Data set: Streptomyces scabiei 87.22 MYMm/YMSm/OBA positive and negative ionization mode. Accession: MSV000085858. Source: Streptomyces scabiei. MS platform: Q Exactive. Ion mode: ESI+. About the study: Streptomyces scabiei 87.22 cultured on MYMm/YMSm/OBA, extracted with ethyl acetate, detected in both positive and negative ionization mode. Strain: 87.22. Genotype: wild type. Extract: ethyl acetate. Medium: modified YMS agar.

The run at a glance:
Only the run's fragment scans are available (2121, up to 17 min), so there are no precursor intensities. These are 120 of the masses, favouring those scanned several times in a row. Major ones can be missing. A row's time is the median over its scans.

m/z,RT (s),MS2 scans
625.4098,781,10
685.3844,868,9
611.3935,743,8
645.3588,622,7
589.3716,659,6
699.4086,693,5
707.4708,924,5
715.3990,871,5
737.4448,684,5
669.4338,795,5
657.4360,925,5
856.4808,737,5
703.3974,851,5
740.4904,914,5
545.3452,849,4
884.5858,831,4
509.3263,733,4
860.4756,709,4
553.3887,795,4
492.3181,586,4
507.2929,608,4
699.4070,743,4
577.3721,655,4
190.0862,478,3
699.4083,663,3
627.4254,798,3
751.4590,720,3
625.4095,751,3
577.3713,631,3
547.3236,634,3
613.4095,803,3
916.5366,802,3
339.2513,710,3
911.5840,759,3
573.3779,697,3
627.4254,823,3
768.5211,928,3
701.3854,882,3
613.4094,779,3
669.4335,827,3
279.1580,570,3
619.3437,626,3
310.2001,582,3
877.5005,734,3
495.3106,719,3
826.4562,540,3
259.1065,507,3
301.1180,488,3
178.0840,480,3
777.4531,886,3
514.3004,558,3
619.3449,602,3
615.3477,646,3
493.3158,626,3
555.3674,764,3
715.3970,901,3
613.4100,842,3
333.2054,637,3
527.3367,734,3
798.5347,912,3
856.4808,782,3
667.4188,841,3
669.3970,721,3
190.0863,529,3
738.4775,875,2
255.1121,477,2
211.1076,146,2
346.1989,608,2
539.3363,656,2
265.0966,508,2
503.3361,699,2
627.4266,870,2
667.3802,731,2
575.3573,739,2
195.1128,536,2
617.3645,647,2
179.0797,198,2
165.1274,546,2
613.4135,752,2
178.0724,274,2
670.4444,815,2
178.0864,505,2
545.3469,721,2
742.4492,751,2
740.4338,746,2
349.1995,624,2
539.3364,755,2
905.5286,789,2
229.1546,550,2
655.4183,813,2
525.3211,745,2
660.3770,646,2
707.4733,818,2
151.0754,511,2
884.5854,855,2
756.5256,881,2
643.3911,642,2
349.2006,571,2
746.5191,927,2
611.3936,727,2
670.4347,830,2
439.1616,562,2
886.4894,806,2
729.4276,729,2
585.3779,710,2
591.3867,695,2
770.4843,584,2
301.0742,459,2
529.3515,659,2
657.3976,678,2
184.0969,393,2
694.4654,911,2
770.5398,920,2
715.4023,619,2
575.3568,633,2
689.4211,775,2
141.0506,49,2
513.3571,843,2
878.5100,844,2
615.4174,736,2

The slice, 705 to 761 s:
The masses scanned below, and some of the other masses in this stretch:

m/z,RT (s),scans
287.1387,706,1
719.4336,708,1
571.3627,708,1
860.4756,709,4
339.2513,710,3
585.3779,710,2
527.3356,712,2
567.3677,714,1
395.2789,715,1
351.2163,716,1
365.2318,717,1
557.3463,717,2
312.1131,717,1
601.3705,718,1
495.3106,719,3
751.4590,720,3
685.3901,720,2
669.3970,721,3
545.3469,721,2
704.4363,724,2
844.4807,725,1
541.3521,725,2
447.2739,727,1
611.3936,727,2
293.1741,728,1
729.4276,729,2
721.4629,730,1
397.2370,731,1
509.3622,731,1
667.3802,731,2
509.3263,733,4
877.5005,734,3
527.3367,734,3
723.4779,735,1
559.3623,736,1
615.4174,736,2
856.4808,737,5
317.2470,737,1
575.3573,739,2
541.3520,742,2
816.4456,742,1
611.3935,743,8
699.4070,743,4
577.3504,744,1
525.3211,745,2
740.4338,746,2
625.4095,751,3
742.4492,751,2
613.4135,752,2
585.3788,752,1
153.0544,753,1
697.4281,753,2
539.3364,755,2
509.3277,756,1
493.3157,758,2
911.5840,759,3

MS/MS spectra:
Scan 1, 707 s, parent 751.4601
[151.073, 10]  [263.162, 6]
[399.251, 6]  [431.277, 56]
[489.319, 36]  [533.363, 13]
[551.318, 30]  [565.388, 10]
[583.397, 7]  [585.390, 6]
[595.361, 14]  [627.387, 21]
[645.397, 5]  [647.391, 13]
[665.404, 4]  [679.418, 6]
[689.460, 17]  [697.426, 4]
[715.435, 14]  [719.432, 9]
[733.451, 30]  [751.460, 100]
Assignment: Tentative composition C39H68NaO12+. (p = 0.65).
Annotated peaks: 751.460 = precursor; 733.451 = C39H66NaO11+; 689.460 = C38H66NaO9+; 645.397 = C35H58NaO9+; 583.397 = C34H56NaO6+; 489.319 = C27H46NaO6+; 431.277 = C24H40NaO5+; 399.251 = C23H36NaO4+; 263.162 = C14H24NaO3+; 151.073 = C7H12NaO2+
Candidates for C39H68O12 [M+Na]+, with the chance of each: CCC1(C2OC(C3OC(CO)(OCCOC)C(C)CC3C)CC2C)CCC(C2(C)CCC3(CC(O)C(C)C(C(C)C(OC)C(C)C(=O)O)O3)O2)O1 (0.10); other (0.90)

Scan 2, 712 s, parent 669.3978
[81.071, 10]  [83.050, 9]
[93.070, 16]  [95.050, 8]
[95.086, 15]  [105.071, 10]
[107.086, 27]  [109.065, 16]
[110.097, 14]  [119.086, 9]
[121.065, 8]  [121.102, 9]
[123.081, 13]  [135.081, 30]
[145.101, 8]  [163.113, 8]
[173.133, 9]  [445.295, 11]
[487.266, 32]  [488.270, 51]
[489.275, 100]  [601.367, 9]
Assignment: Fragments with one fitting formula: 173.133 C13H17+, 145.101 C11H13+, 135.081 C9H11O+, 121.102 C9H13+, 121.065 C8H9O+, 119.086 C9H11+, 110.097 C7H12N+, 109.065 C7H9O+, 107.086 C8H11+, 93.070 C7H9+, 83.050 C5H7O+. No confident formula. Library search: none.

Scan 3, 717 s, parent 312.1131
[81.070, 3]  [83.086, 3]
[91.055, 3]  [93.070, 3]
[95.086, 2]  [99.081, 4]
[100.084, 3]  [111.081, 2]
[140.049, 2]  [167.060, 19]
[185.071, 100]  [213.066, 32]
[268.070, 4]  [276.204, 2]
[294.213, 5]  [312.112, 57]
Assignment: Ion C20H14N3O+, likely [M+H]+ of C20H13N3O; structure open. (p = 0.96).
Annotated peaks: 312.112 = precursor; 185.071 = C11H9N2O+; 167.060 = C11H7N2+
Candidates for C20H13N3O [M+H]+, with the chance of each: (1H-Indol-3-yl)(9H-pyrido[3,4-b]indol-1-yl)methanone, O=C(c1c[nH]c2ccccc12)c1nccc2c1[nH]c1ccccc12 (0.16); Marinoquinoline F, O=C(c1c[nH]c2ccccc12)c1nc2ccccc2c2cc[nH]c12 (0.10); other (0.74)

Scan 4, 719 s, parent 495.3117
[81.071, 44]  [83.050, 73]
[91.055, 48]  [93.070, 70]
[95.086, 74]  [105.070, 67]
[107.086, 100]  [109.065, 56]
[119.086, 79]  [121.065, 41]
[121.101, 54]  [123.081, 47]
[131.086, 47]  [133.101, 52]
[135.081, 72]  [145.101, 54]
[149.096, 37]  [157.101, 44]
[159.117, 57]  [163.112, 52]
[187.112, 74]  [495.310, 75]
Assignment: Tentative composition C31H43O5+. (p = 0.81).
Annotated peaks: 495.310 = precursor; 187.112 = C13H15O+; 163.112 = C11H15O+; 159.117 = C12H15+; 157.101 = C12H13+; 149.096 = C10H13O+; 145.101 = C11H13+; 135.081 = C9H11O+; 133.101 = C10H13+; 131.086 = C10H11+; 123.081 = C8H11O+; 121.101 = C9H13+; 121.065 = C8H9O+; 119.086 = C9H11+; 109.065 = C7H9O+; 107.086 = C8H11+; 105.070 = C8H9+; 95.086 = C7H11+; 93.070 = C7H9+; 91.055 = C7H7+; 83.050 = C5H7O+; 81.071 = C6H9+

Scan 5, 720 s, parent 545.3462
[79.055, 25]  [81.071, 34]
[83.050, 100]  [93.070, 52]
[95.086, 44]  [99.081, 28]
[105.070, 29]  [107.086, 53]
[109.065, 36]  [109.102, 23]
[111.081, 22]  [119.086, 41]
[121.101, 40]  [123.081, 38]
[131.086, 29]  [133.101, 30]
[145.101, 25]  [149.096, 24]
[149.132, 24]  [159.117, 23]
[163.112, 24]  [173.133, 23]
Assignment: The ion is C32H49O7+. (p = 0.99).
Annotated peaks: 173.133 = C13H17+; 163.112 = C11H15O+; 159.117 = C12H15+; 149.132 = C11H17+; 149.096 = C10H13O+; 145.101 = C11H13+; 133.101 = C10H13+; 131.086 = C10H11+; 123.081 = C8H11O+; 121.101 = C9H13+; 119.086 = C9H11+; 111.081 = C7H11O+; 109.102 = C8H13+; 109.065 = C7H9O+; 107.086 = C8H11+; 105.070 = C8H9+; 99.081 = C6H11O+; 95.086 = C7H11+; 93.070 = C7H9+; 83.050 = C5H7O+; 81.071 = C6H9+; 79.055 = C6H7+

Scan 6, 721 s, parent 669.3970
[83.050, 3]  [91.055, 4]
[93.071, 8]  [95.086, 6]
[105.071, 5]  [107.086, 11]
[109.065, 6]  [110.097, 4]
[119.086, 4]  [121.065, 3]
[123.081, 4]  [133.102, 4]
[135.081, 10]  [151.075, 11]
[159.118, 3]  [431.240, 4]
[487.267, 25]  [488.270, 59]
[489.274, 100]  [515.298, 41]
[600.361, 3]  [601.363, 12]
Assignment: Fragments with one fitting formula: 135.081 C9H11O+, 109.065 C7H9O+, 107.086 C8H11+, 95.086 C7H11+. No confident formula. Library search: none.

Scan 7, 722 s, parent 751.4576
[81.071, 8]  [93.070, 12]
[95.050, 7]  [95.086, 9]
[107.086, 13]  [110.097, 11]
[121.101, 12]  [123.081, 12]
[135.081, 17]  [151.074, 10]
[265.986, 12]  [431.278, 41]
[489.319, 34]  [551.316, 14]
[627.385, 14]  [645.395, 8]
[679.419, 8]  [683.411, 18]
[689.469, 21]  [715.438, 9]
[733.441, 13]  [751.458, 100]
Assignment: Losses from the precursor: 2 H2O to 715.438. Fragments with one fitting formula: 135.081 C9H11O+, 123.081 C8H11O+, 121.101 C9H13+, 110.097 C7H12N+, 107.086 C8H11+, 95.086 C7H11+, 95.050 C6H7O+, 93.070 C7H9+. No confident formula. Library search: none.

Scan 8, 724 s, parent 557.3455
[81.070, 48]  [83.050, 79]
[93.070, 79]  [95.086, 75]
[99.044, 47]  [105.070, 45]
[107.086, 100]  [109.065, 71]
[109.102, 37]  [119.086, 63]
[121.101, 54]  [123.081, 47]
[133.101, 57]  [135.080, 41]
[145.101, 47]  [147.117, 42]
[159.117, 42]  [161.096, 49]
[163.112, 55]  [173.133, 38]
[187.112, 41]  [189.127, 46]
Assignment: The ion is C33H49O7+. (p = 0.93).
Annotated peaks: 189.127 = C13H17O+; 187.112 = C13H15O+; 173.133 = C13H17+; 163.112 = C11H15O+; 161.096 = C11H13O+; 159.117 = C12H15+; 147.117 = C11H15+; 145.101 = C11H13+; 135.080 = C9H11O+; 133.101 = C10H13+; 123.081 = C8H11O+; 121.101 = C9H13+; 119.086 = C9H11+; 109.102 = C8H13+; 109.065 = C7H9O+; 107.086 = C8H11+; 105.070 = C8H9+; 99.044 = C5H7O2+; 95.086 = C7H11+; 93.070 = C7H9+; 83.050 = C5H7O+; 81.070 = C6H9+

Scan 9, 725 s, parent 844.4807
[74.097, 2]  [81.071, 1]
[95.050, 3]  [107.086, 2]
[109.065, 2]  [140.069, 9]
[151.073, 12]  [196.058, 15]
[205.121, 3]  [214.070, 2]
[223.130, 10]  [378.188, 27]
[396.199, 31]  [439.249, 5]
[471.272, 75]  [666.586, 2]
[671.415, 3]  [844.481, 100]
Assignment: Ion C44H71NNaO13+, likely [M+Na]+ of C44H71NO13; structure open. (p = 0.99).
Annotated peaks: 844.481 = precursor; 471.272 = C26H40NaO6+; 439.249 = C27H35O5+; 396.199 = C18H31NNaO7+; 378.188 = C18H29NNaO6+; 223.130 = C11H20NaO3+; 196.058 = C7H11NNaO4+; 151.073 = C7H12NaO2+; 140.069 = C5H11NNaO2+

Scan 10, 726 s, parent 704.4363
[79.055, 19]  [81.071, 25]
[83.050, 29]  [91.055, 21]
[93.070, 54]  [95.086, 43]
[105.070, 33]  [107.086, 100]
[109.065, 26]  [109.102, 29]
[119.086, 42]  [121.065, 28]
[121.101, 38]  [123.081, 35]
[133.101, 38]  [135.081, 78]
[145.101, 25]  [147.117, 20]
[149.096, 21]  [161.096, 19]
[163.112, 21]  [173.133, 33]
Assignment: Tentative composition C39H62NO10+. (p = 0.51).
Annotated peaks: 173.133 = C13H17+; 163.112 = C11H15O+; 161.096 = C11H13O+; 149.096 = C10H13O+; 147.117 = C11H15+; 145.101 = C11H13+; 135.081 = C9H11O+; 133.101 = C10H13+; 123.081 = C8H11O+; 121.101 = C9H13+; 121.065 = C8H9O+; 119.086 = C9H11+; 109.102 = C8H13+; 109.065 = C7H9O+; 107.086 = C8H11+; 105.070 = C8H9+; 95.086 = C7H11+; 93.070 = C7H9+; 91.055 = C7H7+; 83.050 = C5H7O+; 81.071 = C6H9+; 79.055 = C6H7+

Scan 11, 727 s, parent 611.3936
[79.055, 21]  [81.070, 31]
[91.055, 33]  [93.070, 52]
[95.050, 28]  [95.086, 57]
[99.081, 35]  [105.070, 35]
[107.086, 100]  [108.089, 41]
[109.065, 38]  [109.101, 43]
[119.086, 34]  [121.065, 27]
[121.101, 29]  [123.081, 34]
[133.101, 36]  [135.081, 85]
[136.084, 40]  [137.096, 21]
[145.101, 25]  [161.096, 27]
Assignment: Candidate ion formulas, none certain: C37H55O7+ 0.64. The first would be C37H54O7 as [M+H]+. Assuming C37H55O7+: assigned product ions: 161.096 C11H13O+, 145.101 C11H13+, 137.096 C9H13O+, 135.081 C9H11O+, 133.101 C10H13+, 123.081 C8H11O+, 121.101 C9H13+, 121.065 C8H9O+, 119.086 C9H11+, 109.101 C8H13+, 109.065 C7H9O+, 107.086 C8H11+, 105.070 C8H9+, 99.081 C6H11O+, 95.086 C7H11+, 95.050 C6H7O+, 93.070 C7H9+, 91.055 C7H7+, 81.070 C6H9+, 79.055 C6H7+. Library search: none. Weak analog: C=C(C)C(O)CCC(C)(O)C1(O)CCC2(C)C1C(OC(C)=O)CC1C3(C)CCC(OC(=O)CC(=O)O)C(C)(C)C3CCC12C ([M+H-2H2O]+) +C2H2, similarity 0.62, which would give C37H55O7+.

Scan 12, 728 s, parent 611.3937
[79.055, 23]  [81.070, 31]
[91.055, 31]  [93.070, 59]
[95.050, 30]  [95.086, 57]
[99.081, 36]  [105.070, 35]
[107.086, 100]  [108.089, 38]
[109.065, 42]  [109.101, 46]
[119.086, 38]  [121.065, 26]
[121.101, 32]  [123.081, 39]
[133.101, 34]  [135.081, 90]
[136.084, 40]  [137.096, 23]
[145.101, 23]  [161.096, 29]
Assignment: Candidate ion formulas, none certain: C37H55O7+ 0.69. The first would be C37H54O7 as [M+H]+. Assuming C37H55O7+: assigned ions: 161.096 C11H13O+, 145.101 C11H13+, 137.096 C9H13O+, 135.081 C9H11O+, 133.101 C10H13+, 123.081 C8H11O+, 121.101 C9H13+, 121.065 C8H9O+, 119.086 C9H11+, 109.101 C8H13+, 109.065 C7H9O+, 107.086 C8H11+, 105.070 C8H9+, 99.081 C6H11O+, 95.086 C7H11+, 95.050 C6H7O+, 93.070 C7H9+, 91.055 C7H7+, 81.070 C6H9+, 79.055 C6H7+. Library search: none. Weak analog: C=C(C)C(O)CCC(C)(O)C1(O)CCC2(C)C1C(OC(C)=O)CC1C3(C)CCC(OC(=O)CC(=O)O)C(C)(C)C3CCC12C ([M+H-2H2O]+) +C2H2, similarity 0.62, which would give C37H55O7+.

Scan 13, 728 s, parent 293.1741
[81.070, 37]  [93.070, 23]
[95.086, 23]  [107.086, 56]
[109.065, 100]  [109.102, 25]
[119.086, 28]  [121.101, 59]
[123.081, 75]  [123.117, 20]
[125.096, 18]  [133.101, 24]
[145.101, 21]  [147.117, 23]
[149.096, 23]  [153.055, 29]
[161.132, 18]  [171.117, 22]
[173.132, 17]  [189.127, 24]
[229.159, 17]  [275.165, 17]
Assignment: The ion is C17H25O4+. (p = 0.99).
Annotated peaks: 275.165 = C17H23O3+; 229.159 = C16H21O+; 189.127 = C13H17O+; 173.132 = C13H17+; 171.117 = C13H15+; 161.132 = C12H17+; 153.055 = C8H9O3+; 149.096 = C10H13O+; 147.117 = C11H15+; 145.101 = C11H13+; 133.101 = C10H13+; 125.096 = C8H13O+; 123.117 = C9H15+; 123.081 = C8H11O+; 121.101 = C9H13+; 119.086 = C9H11+; 109.102 = C8H13+; 109.065 = C7H9O+; 107.086 = C8H11+; 95.086 = C7H11+; 93.070 = C7H9+; 81.070 = C6H9+

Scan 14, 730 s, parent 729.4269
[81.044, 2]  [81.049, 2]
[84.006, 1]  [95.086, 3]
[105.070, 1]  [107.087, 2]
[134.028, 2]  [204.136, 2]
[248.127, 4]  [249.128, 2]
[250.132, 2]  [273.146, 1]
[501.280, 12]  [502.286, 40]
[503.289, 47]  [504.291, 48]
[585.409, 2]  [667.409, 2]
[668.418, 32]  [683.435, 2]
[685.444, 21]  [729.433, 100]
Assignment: Tentative composition C38H62N2NaO10+. (p = 0.51).
Annotated peaks: 729.433 = precursor; 503.289 = C28H41NO7+•; 249.128 = C18H17O+; 248.127 = C12H19NNaO3+; 95.086 = C7H11+

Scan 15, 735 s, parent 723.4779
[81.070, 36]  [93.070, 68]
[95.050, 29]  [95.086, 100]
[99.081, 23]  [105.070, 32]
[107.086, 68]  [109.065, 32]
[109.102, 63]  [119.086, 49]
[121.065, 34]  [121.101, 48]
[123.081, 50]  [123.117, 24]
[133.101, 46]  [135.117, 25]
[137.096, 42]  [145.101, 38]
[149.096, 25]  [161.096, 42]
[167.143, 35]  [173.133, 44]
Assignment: Fragments with one fitting formula: 173.133 C13H17+, 167.143 C11H19O+, 149.096 C10H13O+, 145.101 C11H13+, 137.096 C9H13O+, 135.117 C10H15+, 133.101 C10H13+, 123.117 C9H15+, 123.081 C8H11O+, 121.101 C9H13+, 121.065 C8H9O+, 119.086 C9H11+, 109.102 C8H13+, 109.065 C7H9O+, 107.086 C8H11+, 105.070 C8H9+, 99.081 C6H11O+, 95.086 C7H11+, 95.050 C6H7O+, 93.070 C7H9+, 81.070 C6H9+. Candidate ion formulas, none certain: C51H63O3+ 0.28. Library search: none.

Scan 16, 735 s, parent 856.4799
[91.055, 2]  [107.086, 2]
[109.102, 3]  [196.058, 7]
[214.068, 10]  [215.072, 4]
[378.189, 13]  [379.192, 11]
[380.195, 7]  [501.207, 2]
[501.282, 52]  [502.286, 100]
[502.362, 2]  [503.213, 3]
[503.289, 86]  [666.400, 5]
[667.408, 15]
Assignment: Tentative composition C45H71NNaO13+. (p = 0.64).
Annotated peaks: 667.408 = C36H59O11+; 503.289 = C28H41NO7+•; 502.286 = C21H44NO12+; 501.282 = C27H42NaO7+; 379.192 = C24H27O4+; 378.189 = C18H29NNaO6+; 214.068 = C7H13NNaO5+; 196.058 = C7H11NNaO4+
Candidates for C45H71NO13 [M+Na]+, with the chance of each: CC=CC1OC(O)(C(C)C(O)C(C)C2OC(=O)C(OC)=CC(C)=CC(C)C(O)C(CC)C=C(C)CC(C)=CC=CC2O)CC(OC2CC(O)C(OC(N)=O)C(C)O2)C1C (in silico) (0.07); CC=CC1OC(O)(C(C)C(O)C(C)C2OC(=O)C(OC)=CC(C)=CC(C)C(O)C(C)C=C(C)CC(C)=CC=CC2OC)CC(OC2CC(O)C(OC(N)=O)C(C)O2)C1C (in silico) (0.05); other (0.88)

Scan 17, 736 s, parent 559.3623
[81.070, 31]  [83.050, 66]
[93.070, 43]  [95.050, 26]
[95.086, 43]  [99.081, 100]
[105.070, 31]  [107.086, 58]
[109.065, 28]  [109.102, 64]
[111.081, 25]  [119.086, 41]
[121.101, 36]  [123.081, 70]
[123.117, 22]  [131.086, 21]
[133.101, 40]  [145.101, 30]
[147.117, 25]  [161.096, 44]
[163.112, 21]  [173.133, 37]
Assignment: Tentative composition C33H51O7+. (p = 0.90).
Annotated peaks: 173.133 = C13H17+; 163.112 = C11H15O+; 161.096 = C11H13O+; 147.117 = C11H15+; 145.101 = C11H13+; 133.101 = C10H13+; 131.086 = C10H11+; 123.117 = C9H15+; 123.081 = C8H11O+; 121.101 = C9H13+; 119.086 = C9H11+; 111.081 = C7H11O+; 109.102 = C8H13+; 109.065 = C7H9O+; 107.086 = C8H11+; 105.070 = C8H9+; 99.081 = C6H11O+; 95.086 = C7H11+; 95.050 = C6H7O+; 93.070 = C7H9+; 83.050 = C5H7O+; 81.070 = C6H9+

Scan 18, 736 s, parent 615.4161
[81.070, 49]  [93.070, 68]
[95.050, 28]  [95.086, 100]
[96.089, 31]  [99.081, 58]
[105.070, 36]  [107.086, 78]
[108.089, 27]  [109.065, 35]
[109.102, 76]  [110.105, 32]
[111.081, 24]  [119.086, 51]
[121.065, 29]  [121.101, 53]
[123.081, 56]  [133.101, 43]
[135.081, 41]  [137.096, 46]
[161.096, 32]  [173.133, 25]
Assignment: Fragments with one fitting formula: 173.133 C13H17+, 161.096 C11H13O+, 137.096 C9H13O+, 135.081 C9H11O+, 133.101 C10H13+, 123.081 C8H11O+, 121.101 C9H13+, 121.065 C8H9O+, 119.086 C9H11+, 111.081 C7H11O+, 109.102 C8H13+, 109.065 C7H9O+, 107.086 C8H11+, 105.070 C8H9+, 99.081 C6H11O+, 95.086 C7H11+, 95.050 C6H7O+, 93.070 C7H9+, 81.070 C6H9+. Candidate ion formulas, none certain: C39H55N2O4+ 0.12. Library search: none.

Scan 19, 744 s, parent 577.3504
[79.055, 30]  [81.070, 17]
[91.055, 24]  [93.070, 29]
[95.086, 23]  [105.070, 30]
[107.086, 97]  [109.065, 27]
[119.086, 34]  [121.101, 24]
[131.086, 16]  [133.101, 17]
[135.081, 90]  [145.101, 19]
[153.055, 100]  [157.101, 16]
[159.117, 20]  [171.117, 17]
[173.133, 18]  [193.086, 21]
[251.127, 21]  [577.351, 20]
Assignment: Tentative composition C34H50NaO6+. This ion alone may not settle the call. (p = 0.71).
Annotated peaks: 577.351 = precursor; 193.086 = C11H13O3+; 173.133 = C13H17+; 171.117 = C13H15+; 159.117 = C12H15+; 157.101 = C12H13+; 153.055 = C8H9O3+; 145.101 = C11H13+; 135.081 = C9H11O+; 133.101 = C10H13+; 131.086 = C10H11+; 121.101 = C9H13+; 119.086 = C9H11+; 109.065 = C7H9O+; 107.086 = C8H11+; 105.070 = C8H9+; 95.086 = C7H11+; 93.070 = C7H9+; 91.055 = C7H7+; 81.070 = C6H9+; 79.055 = C6H7+

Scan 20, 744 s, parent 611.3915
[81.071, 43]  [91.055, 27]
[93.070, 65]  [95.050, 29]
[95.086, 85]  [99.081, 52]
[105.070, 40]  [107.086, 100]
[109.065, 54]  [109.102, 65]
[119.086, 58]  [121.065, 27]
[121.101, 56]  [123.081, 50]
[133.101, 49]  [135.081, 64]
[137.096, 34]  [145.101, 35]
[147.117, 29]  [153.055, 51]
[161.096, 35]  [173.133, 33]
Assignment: Fragments with one fitting formula: 173.133 C13H17+, 153.055 C8H9O3+, 147.117 C11H15+, 145.101 C11H13+, 137.096 C9H13O+, 135.081 C9H11O+, 133.101 C10H13+, 123.081 C8H11O+, 121.101 C9H13+, 121.065 C8H9O+, 119.086 C9H11+, 109.102 C8H13+, 109.065 C7H9O+, 107.086 C8H11+, 105.070 C8H9+, 99.081 C6H11O+, 95.086 C7H11+, 95.050 C6H7O+, 93.070 C7H9+, 91.055 C7H7+. Candidate ion formulas, none certain: C30H60O10P+ 0.38; C35H56NaO7+ 0.10. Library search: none.

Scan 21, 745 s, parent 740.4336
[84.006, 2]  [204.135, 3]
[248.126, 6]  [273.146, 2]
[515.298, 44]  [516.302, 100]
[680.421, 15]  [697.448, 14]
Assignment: Tentative composition C40H63NNaO10+.

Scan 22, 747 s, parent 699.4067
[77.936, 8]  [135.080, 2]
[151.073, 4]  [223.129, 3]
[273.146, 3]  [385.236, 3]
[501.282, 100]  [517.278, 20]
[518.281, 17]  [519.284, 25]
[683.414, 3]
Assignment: Ion C38H60NaO10+, likely [M+Na]+ of C38H60O10; structure open. (p = 0.86).
Annotated peaks: 517.278 = C27H42NaO8+; 501.282 = C27H42NaO7+

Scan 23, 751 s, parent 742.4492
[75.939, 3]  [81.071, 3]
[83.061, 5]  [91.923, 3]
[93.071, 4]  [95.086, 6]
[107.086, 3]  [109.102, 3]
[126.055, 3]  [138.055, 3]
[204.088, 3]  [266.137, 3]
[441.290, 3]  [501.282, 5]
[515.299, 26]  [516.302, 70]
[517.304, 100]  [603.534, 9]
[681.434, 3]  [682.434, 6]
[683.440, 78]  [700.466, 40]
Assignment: Tentative composition C40H65NNaO10+. (p = 0.59).
Annotated peaks: 683.440 = C40H61NO8+•; 682.434 = C40H60NO8+; 517.304 = C29H43NO7+•; 515.299 = C28H44NaO7+; 501.282 = C27H42NaO7+; 95.086 = C7H11+; 93.071 = C7H9+

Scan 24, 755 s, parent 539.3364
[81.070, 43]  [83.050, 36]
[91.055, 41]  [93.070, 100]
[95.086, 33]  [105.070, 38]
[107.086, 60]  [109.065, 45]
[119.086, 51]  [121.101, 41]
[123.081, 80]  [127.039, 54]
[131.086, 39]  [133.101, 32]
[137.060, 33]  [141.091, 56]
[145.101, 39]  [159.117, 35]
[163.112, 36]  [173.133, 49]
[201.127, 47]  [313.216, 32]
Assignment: Tentative composition C33H47O6+. (p = 0.79).
Annotated peaks: 313.216 = C21H29O2+; 201.127 = C14H17O+; 173.133 = C13H17+; 163.112 = C11H15O+; 159.117 = C12H15+; 145.101 = C11H13+; 141.091 = C8H13O2+; 137.060 = C8H9O2+; 133.101 = C10H13+; 131.086 = C10H11+; 127.039 = C6H7O3+; 123.081 = C8H11O+; 121.101 = C9H13+; 119.086 = C9H11+; 109.065 = C7H9O+; 107.086 = C8H11+; 105.070 = C8H9+; 95.086 = C7H11+; 93.070 = C7H9+; 91.055 = C7H7+; 83.050 = C5H7O+; 81.070 = C6H9+

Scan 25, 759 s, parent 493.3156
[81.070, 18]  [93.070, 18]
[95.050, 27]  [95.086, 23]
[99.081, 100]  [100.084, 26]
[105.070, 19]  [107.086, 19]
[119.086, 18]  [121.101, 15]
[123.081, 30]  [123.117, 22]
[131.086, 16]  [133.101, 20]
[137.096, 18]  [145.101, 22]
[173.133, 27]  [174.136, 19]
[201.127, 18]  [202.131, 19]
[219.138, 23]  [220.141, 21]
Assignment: Tentative composition C28H45O7+. (p = 0.82).
Annotated peaks: 219.138 = C14H19O2+; 201.127 = C14H17O+; 173.133 = C13H17+; 145.101 = C11H13+; 137.096 = C9H13O+; 133.101 = C10H13+; 131.086 = C10H11+; 123.117 = C9H15+; 123.081 = C8H11O+; 121.101 = C9H13+; 119.086 = C9H11+; 107.086 = C8H11+; 105.070 = C8H9+; 99.081 = C6H11O+; 95.086 = C7H11+; 95.050 = C6H7O+; 93.070 = C7H9+; 81.070 = C6H9+

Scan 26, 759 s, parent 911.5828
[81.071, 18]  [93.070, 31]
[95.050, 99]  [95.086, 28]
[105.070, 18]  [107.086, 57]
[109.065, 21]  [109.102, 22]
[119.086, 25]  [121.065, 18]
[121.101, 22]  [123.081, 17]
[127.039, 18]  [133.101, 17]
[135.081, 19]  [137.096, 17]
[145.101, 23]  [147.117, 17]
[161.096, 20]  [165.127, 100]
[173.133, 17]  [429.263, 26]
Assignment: Fragments with one fitting formula: 173.133 C13H17+, 165.127 C11H17O+, 147.117 C11H15+, 145.101 C11H13+, 137.096 C9H13O+, 135.081 C9H11O+, 133.101 C10H13+, 127.039 C6H7O3+, 123.081 C8H11O+, 121.101 C9H13+, 121.065 C8H9O+, 119.086 C9H11+, 109.102 C8H13+, 109.065 C7H9O+, 107.086 C8H11+, 105.070 C8H9+, 95.086 C7H11+, 95.050 C6H7O+, 93.070 C7H9+. No confident formula. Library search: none.

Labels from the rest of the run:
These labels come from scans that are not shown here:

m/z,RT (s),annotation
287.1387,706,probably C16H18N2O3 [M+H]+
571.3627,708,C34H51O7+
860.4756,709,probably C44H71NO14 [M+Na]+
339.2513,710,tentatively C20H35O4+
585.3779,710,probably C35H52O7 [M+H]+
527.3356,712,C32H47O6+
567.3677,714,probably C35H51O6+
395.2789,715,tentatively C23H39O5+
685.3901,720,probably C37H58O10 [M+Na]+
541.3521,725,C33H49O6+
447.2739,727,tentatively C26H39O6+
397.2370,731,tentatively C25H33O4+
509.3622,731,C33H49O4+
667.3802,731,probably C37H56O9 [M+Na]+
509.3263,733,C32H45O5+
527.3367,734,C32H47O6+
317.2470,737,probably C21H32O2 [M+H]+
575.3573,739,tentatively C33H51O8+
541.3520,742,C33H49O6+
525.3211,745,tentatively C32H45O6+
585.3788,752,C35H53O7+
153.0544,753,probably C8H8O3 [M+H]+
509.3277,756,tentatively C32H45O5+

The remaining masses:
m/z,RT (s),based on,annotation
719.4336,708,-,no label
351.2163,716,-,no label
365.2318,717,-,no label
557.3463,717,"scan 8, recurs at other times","C33H49O7+ (perhaps background, or a peak's tail)"
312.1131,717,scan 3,probably C20H13N3O [M+H]+
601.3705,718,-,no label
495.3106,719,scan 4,tentatively C31H43O5+
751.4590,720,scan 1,tentatively C39H68NaO12+
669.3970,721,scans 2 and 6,no label
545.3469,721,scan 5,C32H49O7+
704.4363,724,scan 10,tentatively C39H62NO10+
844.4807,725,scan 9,probably C44H71NO13 [M+Na]+
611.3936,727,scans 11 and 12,no label
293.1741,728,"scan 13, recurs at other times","C17H25O4+ (perhaps background, or a peak's tail)"
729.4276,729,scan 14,tentatively C38H62N2NaO10+
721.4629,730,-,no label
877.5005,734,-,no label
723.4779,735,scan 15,no label
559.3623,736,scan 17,tentatively C33H51O7+
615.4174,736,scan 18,no label
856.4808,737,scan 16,tentatively C45H71NNaO13+
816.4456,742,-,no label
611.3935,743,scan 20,no label
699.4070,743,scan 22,probably C38H60O10 [M+Na]+
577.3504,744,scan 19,tentatively C34H50NaO6+
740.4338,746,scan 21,tentatively C40H63NNaO10+
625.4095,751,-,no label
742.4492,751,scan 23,tentatively C40H65NNaO10+
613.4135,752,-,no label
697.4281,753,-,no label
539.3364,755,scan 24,tentatively C33H47O6+
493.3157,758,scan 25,tentatively C28H45O7+
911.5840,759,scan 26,no label